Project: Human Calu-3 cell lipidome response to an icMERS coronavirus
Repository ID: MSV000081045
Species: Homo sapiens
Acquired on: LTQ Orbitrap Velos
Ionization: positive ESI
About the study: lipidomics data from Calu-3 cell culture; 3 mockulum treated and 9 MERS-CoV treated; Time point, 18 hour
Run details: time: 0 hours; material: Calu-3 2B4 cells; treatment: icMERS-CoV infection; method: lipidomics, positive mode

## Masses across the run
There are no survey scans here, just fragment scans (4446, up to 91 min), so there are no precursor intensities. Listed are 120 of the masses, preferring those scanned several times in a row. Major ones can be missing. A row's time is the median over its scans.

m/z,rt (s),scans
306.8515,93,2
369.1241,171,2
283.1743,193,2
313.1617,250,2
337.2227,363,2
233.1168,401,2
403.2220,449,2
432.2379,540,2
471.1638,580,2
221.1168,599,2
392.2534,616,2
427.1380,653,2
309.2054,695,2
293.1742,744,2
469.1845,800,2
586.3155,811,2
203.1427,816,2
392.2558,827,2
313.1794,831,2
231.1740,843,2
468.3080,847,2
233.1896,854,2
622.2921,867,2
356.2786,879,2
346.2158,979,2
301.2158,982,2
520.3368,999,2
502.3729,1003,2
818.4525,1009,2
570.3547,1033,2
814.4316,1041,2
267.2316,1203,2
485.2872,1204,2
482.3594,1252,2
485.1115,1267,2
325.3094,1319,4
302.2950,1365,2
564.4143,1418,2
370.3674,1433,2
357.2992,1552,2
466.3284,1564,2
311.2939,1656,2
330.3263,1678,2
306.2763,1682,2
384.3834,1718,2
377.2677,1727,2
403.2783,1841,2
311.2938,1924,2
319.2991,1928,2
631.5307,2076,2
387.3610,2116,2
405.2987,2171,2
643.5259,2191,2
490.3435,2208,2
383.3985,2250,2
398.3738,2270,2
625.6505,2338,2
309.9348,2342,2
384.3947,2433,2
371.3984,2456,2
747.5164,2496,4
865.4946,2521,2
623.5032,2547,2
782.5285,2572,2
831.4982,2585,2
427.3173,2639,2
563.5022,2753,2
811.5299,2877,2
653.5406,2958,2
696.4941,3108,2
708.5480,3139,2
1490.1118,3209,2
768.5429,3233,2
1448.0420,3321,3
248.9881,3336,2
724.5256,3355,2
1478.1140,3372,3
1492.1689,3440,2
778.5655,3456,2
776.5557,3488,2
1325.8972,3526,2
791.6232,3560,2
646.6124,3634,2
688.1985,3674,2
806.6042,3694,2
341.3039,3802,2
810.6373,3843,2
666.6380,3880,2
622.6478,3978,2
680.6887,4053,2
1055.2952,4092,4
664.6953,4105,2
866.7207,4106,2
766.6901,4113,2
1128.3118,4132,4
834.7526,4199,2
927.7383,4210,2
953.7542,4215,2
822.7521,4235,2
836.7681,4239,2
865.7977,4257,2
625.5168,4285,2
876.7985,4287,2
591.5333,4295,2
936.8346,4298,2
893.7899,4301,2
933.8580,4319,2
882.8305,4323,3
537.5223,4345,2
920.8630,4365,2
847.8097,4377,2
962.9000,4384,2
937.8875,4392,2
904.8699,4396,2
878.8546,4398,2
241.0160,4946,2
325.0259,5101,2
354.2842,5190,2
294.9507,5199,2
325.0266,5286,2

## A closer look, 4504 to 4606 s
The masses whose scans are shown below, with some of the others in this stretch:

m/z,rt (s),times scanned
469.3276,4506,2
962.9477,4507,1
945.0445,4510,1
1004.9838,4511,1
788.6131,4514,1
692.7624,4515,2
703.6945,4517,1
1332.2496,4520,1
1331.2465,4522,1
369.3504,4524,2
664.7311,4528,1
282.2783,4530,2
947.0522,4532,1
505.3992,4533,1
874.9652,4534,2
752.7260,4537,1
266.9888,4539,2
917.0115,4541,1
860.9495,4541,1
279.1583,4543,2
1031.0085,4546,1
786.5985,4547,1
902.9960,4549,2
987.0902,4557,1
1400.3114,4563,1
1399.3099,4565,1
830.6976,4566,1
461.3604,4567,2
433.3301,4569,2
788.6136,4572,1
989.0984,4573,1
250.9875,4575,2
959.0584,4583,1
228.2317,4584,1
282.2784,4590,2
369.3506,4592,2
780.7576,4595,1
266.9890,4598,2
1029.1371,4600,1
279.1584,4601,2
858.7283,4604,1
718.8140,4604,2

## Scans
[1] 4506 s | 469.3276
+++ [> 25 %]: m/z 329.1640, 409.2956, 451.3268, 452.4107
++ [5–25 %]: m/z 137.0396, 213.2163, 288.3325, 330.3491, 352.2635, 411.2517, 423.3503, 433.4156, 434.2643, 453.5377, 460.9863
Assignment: Ion formula probably C28H46NaO4+. This scan alone may not settle the call.

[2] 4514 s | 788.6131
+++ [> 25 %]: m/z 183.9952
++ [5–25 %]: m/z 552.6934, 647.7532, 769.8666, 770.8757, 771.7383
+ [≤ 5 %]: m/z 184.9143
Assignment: Tentatively the lipid PC 36:1 (C44H86NO8P, [M+H]+).

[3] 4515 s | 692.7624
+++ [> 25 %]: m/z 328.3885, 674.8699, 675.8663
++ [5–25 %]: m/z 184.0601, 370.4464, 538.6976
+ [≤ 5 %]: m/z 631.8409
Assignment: Likely inorganic or metal-containing ion. This scan alone may not settle the call.

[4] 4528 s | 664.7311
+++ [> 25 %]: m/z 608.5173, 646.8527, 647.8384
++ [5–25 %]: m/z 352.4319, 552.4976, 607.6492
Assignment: Likely inorganic or metal-containing ion. This scan alone may not settle the call.

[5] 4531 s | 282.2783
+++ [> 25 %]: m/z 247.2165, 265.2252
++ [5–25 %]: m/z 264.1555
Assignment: Ion formula probably C18H36NO+. Some main peaks are unassigned, so the spectrum may be mixed.

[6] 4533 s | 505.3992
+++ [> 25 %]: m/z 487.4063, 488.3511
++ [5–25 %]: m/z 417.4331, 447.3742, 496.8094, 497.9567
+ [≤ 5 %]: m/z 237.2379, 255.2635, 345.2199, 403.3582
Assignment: Ion formula probably C30H53N2O4+. This scan alone may not settle the call. Some main peaks are unassigned, so the spectrum may be mixed.

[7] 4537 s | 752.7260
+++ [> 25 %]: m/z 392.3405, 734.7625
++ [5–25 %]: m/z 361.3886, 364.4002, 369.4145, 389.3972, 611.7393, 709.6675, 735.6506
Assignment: Ion formula probably C51H94NO2+. This scan alone may not settle the call.

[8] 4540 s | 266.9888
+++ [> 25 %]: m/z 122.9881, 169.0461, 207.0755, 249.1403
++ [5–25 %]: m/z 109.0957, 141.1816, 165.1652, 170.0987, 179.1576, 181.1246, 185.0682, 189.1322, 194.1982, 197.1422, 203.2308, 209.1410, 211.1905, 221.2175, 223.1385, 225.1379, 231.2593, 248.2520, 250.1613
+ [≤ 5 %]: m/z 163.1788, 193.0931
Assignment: Likely inorganic or metal-containing ion. This scan alone may not settle the call.

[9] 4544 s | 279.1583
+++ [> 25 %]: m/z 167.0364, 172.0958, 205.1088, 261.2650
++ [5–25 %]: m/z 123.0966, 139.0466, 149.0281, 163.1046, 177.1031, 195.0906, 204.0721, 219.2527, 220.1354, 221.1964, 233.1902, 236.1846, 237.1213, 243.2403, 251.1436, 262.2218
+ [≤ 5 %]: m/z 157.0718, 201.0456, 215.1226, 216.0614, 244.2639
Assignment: Ion formula C16H23O4+; adduct and structure open. This scan alone may not settle the call. Some main peaks are unassigned, so the spectrum may be mixed.

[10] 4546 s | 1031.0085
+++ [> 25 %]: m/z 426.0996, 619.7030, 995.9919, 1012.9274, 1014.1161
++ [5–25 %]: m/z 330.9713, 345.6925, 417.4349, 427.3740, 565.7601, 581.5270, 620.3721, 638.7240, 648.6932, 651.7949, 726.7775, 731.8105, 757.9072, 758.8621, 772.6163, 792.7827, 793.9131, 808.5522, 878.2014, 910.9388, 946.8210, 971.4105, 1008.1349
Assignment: Ion formula probably C67H132NO5+. This scan alone may not settle the call.

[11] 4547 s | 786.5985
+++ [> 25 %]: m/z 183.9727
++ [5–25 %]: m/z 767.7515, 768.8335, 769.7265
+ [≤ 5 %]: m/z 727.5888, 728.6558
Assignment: Ion formula probably C44H85NO8P+. Some main peaks are unassigned, so the spectrum may be mixed.

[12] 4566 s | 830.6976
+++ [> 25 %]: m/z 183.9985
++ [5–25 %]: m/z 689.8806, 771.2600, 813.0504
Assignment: Ion formula probably C48H97NO7P+. This scan alone may not settle the call.

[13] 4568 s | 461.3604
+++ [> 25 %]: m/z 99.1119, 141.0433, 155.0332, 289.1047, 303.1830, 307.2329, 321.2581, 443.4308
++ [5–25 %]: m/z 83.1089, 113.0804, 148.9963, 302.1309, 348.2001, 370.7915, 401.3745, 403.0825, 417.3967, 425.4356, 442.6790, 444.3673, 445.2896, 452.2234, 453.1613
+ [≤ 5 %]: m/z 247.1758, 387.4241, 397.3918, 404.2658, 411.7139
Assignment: Ion formula probably C29H49O4+. This scan alone may not settle the call. Some main peaks are unassigned, so the spectrum may be mixed.

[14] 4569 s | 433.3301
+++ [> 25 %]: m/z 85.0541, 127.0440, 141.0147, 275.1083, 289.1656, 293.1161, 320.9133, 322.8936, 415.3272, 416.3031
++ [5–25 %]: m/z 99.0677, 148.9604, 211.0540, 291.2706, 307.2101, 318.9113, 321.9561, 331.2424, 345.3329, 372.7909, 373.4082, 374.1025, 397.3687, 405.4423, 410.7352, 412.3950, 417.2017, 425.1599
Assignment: Ion formula probably C27H45O4+. This scan alone may not settle the call. Some main peaks are unassigned, so the spectrum may be mixed.

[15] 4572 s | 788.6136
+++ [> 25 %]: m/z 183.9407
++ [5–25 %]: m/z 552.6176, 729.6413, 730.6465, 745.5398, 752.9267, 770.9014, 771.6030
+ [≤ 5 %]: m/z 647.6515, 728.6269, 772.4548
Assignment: Tentatively the lipid PA 41:2 (C44H83O8P, [M+NH4]+).

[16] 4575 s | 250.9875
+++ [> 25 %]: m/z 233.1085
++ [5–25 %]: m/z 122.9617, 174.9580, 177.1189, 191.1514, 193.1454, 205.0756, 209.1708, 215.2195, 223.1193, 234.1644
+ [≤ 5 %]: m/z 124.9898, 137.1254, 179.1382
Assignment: Likely inorganic or metal-containing ion. This scan alone may not settle the call.

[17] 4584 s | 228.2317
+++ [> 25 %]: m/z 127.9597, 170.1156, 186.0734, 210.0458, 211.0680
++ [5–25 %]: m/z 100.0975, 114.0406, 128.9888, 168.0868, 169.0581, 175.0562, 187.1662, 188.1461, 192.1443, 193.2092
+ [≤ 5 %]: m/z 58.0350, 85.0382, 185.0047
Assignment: Ion formula probably C14H30NO+. Some main peaks are unassigned, so the spectrum may be mixed.

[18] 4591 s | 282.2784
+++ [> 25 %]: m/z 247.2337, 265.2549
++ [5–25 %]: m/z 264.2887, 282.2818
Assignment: Ion formula probably C18H36NO+.

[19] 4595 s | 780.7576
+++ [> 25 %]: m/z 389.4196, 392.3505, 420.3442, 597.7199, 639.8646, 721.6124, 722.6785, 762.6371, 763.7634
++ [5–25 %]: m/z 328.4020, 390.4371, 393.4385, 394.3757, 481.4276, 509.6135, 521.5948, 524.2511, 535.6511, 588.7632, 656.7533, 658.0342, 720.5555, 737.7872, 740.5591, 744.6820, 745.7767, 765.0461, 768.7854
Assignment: Ion formula probably C53H98NO2+. Some main peaks are unassigned, so the spectrum may be mixed.

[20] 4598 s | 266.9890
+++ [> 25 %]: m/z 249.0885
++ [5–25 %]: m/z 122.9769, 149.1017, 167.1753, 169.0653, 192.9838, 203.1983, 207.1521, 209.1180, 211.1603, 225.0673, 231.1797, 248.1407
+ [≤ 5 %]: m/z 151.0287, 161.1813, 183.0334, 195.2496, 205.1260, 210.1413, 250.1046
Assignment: Likely inorganic or metal-containing ion. This scan alone may not settle the call.

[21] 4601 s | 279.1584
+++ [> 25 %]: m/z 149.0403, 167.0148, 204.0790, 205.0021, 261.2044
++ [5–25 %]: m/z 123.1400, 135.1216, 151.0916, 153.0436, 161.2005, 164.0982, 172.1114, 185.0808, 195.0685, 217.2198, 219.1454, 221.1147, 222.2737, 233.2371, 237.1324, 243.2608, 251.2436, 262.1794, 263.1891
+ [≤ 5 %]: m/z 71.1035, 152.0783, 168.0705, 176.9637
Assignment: Ion formula C16H23O4+; adduct and structure open. This scan alone may not settle the call. Some main peaks are unassigned, so the spectrum may be mixed.

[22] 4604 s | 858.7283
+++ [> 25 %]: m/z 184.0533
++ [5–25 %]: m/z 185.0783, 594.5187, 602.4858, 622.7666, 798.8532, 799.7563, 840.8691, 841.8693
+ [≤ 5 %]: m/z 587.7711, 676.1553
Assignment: Ion formula probably C50H101NO7P+. This ion alone may not settle the call.

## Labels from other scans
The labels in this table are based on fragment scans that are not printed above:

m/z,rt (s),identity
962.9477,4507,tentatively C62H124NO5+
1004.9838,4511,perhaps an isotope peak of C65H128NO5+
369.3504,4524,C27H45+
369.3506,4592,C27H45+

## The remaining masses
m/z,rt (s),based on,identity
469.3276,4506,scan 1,tentatively C28H46NaO4+
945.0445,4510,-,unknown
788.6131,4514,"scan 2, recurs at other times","tentatively PC 36:1, C44H86NO8P [M+H]+ (perhaps background, or a peak's tail)"
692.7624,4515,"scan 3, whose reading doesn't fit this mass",unknown
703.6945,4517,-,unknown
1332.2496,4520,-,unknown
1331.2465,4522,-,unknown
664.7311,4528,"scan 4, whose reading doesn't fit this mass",unknown
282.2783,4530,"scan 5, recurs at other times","tentatively C18H36NO+ (the spectrum may be mixed) (perhaps background, or a peak's tail)"
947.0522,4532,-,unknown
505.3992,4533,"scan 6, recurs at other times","tentatively C30H53N2O4+ (the spectrum may be mixed) (perhaps background, or a peak's tail)"
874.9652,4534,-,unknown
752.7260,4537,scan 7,tentatively C51H94NO2+
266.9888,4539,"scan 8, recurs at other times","probably an inorganic or metal-containing ion (perhaps background, or a peak's tail)"
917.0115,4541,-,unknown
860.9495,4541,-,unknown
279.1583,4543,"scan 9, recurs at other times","probably C16H23O4+ (the spectrum may be mixed) (perhaps background, or a peak's tail)"
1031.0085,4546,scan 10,tentatively C67H132NO5+
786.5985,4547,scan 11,tentatively C44H85NO8P+ (the spectrum may be mixed)
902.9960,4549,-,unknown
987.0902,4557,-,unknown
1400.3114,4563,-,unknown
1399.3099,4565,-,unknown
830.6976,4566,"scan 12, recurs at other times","tentatively C48H97NO7P+ (perhaps background, or a peak's tail)"
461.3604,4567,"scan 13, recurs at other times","tentatively C29H49O4+ (the spectrum may be mixed) (perhaps background, or a peak's tail)"
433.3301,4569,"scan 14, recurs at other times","tentatively C27H45O4+ (the spectrum may be mixed) (perhaps background, or a peak's tail)"
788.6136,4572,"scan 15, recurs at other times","tentatively PA 41:2, C44H83O8P [M+NH4]+ (perhaps background, or a peak's tail)"
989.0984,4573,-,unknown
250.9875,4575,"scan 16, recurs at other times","probably an inorganic or metal-containing ion (perhaps background, or a peak's tail)"
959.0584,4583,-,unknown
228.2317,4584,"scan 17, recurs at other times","tentatively C14H30NO+ (the spectrum may be mixed) (perhaps background, or a peak's tail)"
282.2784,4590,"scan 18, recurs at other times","tentatively C18H36NO+ (perhaps background, or a peak's tail)"
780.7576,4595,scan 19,tentatively C53H98NO2+ (the spectrum may be mixed)
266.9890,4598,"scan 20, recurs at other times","probably an inorganic or metal-containing ion (perhaps background, or a peak's tail)"
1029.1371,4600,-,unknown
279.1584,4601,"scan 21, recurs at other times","probably C16H23O4+ (the spectrum may be mixed) (perhaps background, or a peak's tail)"
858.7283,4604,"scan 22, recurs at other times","tentatively C50H101NO7P+ (perhaps background, or a peak's tail)"
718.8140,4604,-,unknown